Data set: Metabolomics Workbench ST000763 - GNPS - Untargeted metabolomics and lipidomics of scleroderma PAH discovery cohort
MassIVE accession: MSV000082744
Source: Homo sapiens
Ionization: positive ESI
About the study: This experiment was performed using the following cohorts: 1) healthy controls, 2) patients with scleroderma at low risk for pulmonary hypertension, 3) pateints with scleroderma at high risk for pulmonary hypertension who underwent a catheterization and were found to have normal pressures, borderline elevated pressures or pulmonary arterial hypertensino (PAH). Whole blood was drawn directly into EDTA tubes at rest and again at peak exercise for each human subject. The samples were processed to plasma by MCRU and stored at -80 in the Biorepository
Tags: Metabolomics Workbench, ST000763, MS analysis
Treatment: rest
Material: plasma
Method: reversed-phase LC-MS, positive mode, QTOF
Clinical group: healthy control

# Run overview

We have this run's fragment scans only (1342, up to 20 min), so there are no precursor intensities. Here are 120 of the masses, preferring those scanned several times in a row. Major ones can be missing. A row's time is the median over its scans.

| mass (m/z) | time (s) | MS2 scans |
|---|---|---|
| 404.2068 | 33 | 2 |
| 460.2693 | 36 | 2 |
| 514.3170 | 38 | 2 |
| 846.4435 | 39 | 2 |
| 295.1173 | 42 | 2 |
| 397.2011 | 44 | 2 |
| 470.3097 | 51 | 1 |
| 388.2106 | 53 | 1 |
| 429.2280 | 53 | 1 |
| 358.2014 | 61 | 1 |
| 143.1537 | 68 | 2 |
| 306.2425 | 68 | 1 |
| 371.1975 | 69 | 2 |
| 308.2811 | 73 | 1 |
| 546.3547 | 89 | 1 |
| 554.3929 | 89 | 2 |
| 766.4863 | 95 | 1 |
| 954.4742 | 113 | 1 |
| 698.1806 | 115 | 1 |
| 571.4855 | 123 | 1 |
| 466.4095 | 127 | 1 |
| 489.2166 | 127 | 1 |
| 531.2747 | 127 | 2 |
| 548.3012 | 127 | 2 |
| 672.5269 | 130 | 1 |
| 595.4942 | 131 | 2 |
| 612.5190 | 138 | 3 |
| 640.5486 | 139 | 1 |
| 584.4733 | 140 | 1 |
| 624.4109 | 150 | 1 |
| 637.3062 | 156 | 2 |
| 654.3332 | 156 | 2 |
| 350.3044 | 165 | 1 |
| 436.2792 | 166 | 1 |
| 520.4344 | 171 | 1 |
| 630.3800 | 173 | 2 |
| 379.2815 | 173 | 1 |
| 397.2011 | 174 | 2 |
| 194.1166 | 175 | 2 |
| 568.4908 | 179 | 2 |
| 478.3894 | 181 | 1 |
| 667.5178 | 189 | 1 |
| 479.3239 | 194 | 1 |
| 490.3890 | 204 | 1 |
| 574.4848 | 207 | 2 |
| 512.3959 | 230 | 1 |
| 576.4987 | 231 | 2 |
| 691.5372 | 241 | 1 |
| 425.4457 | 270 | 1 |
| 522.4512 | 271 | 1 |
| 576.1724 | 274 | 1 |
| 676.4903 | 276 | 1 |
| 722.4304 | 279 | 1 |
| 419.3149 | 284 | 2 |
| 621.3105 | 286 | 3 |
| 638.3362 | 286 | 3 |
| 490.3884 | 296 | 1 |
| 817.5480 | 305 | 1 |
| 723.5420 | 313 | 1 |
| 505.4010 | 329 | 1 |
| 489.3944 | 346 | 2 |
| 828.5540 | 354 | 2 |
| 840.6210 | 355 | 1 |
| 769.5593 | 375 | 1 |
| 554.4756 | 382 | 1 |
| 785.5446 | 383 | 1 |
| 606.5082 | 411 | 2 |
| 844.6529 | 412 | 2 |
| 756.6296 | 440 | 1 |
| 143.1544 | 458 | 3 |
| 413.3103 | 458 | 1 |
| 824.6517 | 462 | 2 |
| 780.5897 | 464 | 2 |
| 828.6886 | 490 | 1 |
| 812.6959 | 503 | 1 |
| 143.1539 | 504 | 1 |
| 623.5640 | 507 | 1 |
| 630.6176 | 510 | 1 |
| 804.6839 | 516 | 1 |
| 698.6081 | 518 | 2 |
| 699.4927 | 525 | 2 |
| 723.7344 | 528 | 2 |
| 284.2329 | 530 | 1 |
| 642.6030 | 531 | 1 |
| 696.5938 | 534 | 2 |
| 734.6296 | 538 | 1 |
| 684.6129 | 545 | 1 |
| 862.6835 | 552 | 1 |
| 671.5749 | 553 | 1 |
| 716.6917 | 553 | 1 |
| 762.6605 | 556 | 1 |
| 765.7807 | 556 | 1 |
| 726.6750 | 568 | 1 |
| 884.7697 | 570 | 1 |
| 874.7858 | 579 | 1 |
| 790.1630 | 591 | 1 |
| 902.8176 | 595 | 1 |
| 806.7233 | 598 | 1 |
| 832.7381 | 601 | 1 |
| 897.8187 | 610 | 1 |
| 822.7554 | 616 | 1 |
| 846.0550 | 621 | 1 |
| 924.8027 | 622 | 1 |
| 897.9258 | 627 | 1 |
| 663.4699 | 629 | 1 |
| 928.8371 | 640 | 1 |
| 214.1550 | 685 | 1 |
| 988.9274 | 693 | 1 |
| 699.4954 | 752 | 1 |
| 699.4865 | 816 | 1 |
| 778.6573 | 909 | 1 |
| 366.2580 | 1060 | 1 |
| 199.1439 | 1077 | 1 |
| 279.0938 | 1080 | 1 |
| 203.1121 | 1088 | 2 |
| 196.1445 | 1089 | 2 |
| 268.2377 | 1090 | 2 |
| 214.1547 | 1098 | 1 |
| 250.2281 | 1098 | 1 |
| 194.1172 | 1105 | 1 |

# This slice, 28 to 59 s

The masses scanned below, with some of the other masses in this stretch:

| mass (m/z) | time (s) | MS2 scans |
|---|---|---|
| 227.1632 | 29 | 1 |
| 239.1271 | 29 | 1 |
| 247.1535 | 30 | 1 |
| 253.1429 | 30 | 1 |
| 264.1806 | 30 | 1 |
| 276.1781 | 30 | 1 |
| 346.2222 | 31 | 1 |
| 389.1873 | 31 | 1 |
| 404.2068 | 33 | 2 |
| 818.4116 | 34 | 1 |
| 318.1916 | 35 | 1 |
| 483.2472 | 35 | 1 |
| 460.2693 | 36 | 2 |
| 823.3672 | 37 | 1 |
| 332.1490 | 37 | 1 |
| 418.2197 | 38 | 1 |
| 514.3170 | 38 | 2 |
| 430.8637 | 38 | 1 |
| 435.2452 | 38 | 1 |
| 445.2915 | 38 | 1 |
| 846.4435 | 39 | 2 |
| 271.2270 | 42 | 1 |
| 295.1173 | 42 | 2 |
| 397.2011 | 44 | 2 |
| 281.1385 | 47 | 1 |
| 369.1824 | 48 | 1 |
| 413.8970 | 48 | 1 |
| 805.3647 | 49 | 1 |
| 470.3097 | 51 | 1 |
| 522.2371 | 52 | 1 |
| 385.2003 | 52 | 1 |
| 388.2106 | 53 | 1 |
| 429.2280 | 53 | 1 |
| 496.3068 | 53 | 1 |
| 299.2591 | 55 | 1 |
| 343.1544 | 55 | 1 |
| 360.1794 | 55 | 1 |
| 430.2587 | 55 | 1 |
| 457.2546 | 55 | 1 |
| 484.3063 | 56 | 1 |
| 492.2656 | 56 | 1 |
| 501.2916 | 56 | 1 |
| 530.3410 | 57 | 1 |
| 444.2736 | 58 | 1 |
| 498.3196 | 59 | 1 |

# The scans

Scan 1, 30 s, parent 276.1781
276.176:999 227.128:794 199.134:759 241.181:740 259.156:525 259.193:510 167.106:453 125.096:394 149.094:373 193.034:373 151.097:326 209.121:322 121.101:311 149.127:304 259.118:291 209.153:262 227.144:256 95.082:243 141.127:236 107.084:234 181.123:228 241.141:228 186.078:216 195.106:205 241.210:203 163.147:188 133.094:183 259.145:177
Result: Neutral losses: H2O + NH3 to 241.141. Small ions: 121.101 C9H13+.

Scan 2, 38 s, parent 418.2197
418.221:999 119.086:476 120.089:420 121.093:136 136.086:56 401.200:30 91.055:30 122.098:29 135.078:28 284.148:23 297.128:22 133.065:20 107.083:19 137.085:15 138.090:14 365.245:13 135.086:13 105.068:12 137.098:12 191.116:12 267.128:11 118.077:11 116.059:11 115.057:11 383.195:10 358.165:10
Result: Small ions: 119.086 C9H11+, 91.055 C7H7+.

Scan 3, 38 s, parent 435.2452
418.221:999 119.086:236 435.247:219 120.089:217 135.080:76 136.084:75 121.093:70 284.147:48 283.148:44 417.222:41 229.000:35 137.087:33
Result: Neutral losses: NH3 to 418.221. Tentative formulas, best first: C18H35N4O8+, score 0.63. Under C18H35N4O8+: fragments: 418.221 C18H32N3O8+, 284.147 C9H22N3O7+, 119.086 C9H11+.

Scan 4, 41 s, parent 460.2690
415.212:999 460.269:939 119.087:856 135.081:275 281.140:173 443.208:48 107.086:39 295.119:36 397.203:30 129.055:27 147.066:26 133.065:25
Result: Best ion formula, uncertain: C26H38NO6+. Estimated probability 0.59.
Annotated peaks:
m/z 119.087 C9H11+
m/z 135.081 C9H11O+
m/z 281.140 C15H21O5+
m/z 415.212 C24H31O6+ loss of C2H7N
m/z 460.269 C26H38NO6+ (precursor)

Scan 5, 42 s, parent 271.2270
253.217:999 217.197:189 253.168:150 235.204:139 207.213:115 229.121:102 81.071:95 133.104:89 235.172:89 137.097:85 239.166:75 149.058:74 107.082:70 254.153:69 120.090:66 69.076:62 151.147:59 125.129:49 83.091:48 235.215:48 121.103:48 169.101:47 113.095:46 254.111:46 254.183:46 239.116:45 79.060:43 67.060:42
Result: The ion is C16H31O3+. Estimated probability 0.97.
Annotated peaks:
m/z 81.071 C6H9+
m/z 137.097 C9H13O+
m/z 253.217 C16H29O2+ loss of H2O

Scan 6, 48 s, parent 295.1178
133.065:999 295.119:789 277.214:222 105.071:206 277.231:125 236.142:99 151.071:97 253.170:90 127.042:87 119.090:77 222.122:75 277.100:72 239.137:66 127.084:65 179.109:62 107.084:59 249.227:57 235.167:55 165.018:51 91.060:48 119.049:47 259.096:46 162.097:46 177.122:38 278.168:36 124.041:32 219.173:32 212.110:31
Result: The ion is C15H19O6+. This scan alone may not settle the call. Estimated probability 0.93.
Annotated peaks:
m/z 119.049 C8H7O+
m/z 133.065 C9H9O+
m/z 165.018 C8H5O4+
m/z 259.096 C15H15O4+ loss of 2 H2O
m/z 295.119 C15H19O6+ (precursor)

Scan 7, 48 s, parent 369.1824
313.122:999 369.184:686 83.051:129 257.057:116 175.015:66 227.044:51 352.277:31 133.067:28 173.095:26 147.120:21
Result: Best ion formula, uncertain: C21H25N2O4+. This scan alone may not settle the call. Much of the strong signal is not assigned to this ion.

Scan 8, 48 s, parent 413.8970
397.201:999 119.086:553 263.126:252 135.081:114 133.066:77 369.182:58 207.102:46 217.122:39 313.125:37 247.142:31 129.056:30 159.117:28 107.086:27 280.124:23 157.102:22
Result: Small ions: 135.081 C9H11O+, 119.086 C9H11+.

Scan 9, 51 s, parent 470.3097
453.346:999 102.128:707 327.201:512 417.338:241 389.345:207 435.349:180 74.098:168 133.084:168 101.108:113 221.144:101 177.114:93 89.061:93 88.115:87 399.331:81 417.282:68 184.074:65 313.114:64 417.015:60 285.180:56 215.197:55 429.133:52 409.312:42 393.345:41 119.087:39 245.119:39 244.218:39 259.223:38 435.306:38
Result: Small ions: 102.128 C6H16N+, 101.108 C5H13N2+.

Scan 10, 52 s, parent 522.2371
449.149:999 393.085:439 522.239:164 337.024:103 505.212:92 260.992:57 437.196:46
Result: Tentative formulas, best first: C30H33N3NaO4+, score 0.17.

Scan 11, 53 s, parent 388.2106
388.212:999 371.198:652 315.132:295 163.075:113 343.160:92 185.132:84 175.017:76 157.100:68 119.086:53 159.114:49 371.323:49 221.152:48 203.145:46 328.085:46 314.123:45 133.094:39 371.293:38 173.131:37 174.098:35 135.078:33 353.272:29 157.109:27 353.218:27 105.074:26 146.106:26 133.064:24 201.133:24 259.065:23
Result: Neutral losses: C8H13NO5 to 185.132. Small ions: 119.086 C9H11+.

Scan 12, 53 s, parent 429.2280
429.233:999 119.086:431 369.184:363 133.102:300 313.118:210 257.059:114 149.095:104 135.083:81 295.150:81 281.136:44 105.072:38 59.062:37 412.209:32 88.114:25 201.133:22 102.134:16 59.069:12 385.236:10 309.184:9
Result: Small ions: 133.102 C10H13+, 119.086 C9H11+.

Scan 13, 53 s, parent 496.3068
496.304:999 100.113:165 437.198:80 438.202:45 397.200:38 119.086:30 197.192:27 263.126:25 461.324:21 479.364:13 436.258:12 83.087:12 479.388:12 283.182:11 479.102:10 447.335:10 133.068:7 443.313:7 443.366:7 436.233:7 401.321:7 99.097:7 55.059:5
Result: Small ions: 119.086 C9H11+, 100.113 C6H14N+.

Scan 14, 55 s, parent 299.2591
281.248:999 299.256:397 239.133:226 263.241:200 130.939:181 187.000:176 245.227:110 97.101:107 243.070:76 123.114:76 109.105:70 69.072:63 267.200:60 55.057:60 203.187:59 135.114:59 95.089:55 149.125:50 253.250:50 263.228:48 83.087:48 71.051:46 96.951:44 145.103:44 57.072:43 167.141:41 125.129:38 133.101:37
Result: Best ion formula, uncertain: C18H35O3+. This scan alone may not settle the call. Estimated probability 0.75.
Annotated peaks:
m/z 97.101 C7H13+
m/z 245.227 C18H29+ loss of 3 H2O
m/z 281.248 C18H33O2+ loss of H2O
m/z 299.256 C18H35O3+ (precursor)
Candidates, with the chance of each:
FA 18:1+1O, CCCCCCCCC1OC1CCCCCCCC(=O)O as [M+H]+, p=0.16
10-Oxooctadecanoic acid, CCCCCCCCC(=O)CCCCCCCCC(=O)O as [M+H]+, p=0.04
9,10-Dihydroxystearic acid, CCCCCCCCC(O)C(O)CCCCCCCC(=O)O as [M+H-H2O]+, p=0.03
not listed, p=0.77

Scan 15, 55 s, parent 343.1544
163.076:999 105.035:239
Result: Tentatively Di(propylene glycol) dibenzoate, CC(COCC(C)OC(=O)c1ccccc1)OC(=O)c1ccccc1 (C20H22O5, [M+H]+). Estimated probability 0.69. Class: Benzene and substituted derivatives.
Annotated peaks:
m/z 105.035 C7H5O+
m/z 163.076 C10H11O2+
Candidates for C20H22O5 [M+H]+, with the chance of each:
Di(propylene glycol) dibenzoate, CC(COCC(C)OC(=O)c1ccccc1)OC(=O)c1ccccc1, p=0.69
2-(2-benzoyloxypropoxy)propyl benzoate, CC(COC(=O)c1ccccc1)OCC(C)OC(=O)c1ccccc1, p=0.09
3-(3-benzoyloxypropoxy)propyl benzoate, O=C(OCCCOCCCOC(=O)c1ccccc1)c1ccccc1, p=0.08
2-(1-benzoyloxypropan-2-yloxy)propyl benzoate, CC(COC(=O)c1ccccc1)OC(C)COC(=O)c1ccccc1, p=0.08
not listed, p=0.06

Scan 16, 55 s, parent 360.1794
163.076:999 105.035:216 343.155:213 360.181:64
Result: Tentatively Di(propylene glycol) dibenzoate, CC(COCC(C)OC(=O)c1ccccc1)OC(=O)c1ccccc1 or a related isomer (C20H22O5, [M+NH4]+). Estimated probability 0.58.
Annotated peaks:
m/z 105.035 C7H5O+
m/z 163.076 C10H11O2+
m/z 343.155 C20H23O5+ loss of NH3
m/z 360.181 C20H26NO5+ (precursor)
Candidates for C20H22O5 [M+NH4]+, with the chance of each:
Di(propylene glycol) dibenzoate, CC(COCC(C)OC(=O)c1ccccc1)OC(=O)c1ccccc1, p=0.40
3-(3-benzoyloxypropoxy)propyl benzoate, O=C(OCCCOCCCOC(=O)c1ccccc1)c1ccccc1, p=0.08
2-(2-benzoyloxypropoxy)propyl benzoate, CC(COC(=O)c1ccccc1)OCC(C)OC(=O)c1ccccc1, p=0.04
2-(1-benzoyloxypropan-2-yloxy)propyl benzoate, CC(COC(=O)c1ccccc1)OC(C)COC(=O)c1ccccc1, p=0.03
not listed, p=0.45

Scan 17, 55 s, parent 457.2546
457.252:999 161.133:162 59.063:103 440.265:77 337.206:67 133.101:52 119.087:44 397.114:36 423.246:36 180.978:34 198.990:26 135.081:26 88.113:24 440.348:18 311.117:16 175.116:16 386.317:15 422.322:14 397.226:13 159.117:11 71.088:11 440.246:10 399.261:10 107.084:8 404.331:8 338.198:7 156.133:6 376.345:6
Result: Small ions: 161.133 C12H17+, 159.117 C12H15+, 133.101 C10H13+, 88.113 C5H14N+.

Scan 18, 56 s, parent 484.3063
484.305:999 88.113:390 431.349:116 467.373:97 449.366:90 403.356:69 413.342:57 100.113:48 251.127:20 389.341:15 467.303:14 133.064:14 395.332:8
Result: Small ions: 100.113 C6H14N+, 88.113 C5H14N+.

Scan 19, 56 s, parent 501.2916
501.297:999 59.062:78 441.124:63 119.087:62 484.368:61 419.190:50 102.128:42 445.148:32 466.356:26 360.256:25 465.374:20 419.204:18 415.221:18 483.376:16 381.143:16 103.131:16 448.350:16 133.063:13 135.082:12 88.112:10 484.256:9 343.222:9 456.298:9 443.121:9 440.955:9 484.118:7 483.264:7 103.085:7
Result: Small ions: 102.128 C6H16N+, 88.112 C5H14N+.

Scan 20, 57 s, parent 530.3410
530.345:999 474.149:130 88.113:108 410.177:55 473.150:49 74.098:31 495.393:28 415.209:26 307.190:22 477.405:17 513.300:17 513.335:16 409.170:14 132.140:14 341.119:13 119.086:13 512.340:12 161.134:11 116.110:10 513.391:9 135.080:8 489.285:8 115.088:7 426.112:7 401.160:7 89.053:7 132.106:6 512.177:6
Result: Small ions: 161.134 C12H17+, 119.086 C9H11+.

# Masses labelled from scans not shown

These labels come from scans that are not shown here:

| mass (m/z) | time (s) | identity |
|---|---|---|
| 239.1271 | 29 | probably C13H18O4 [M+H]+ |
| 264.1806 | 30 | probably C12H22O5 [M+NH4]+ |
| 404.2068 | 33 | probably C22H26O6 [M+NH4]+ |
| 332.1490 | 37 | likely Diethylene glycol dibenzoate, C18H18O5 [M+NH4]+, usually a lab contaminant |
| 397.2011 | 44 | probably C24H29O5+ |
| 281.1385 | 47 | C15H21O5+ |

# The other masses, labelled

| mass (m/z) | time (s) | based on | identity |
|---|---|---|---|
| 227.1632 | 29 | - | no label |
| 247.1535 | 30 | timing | probably [M+H]+ of the molecule that gives 264.1806 (C12H22O5) |
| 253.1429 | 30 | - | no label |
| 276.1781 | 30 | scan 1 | no label |
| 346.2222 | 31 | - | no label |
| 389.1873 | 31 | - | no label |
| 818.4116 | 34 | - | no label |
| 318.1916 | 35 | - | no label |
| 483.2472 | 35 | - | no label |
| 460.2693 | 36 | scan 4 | tentatively C26H38NO6+ |
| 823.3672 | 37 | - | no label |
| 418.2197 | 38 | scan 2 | no label |
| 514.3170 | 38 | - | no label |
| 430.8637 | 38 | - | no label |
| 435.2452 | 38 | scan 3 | no label |
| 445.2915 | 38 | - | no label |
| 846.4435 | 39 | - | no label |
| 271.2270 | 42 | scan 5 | C16H31O3+ |
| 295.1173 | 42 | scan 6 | probably C15H19O6+ |
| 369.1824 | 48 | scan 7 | tentatively C21H25N2O4+ (the spectrum may be mixed) |
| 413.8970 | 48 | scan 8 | no label |
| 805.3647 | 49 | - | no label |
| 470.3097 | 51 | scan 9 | no label |
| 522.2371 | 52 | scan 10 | no label |
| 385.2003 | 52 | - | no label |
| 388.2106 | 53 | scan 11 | no label |
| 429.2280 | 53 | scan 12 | no label |
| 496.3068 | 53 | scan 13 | no label |
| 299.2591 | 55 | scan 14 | tentatively C18H35O3+ |
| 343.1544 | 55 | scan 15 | tentatively Di(propylene glycol) dibenzoate, C20H22O5 [M+H]+, usually a lab contaminant |
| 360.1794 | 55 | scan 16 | tentatively Di(propylene glycol) dibenzoate or an isomer, C20H22O5 [M+NH4]+, usually a lab contaminant |
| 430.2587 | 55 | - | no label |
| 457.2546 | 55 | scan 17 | no label |
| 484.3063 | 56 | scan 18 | no label |
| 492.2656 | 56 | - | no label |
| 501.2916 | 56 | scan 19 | no label |
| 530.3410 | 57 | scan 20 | no label |
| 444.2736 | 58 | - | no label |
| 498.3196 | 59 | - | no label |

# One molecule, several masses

- At 30 s, 2 masses probably come from one molecule, C12H22O5: 264.1806 [M+NH4]+ and 247.1535 [M+H]+.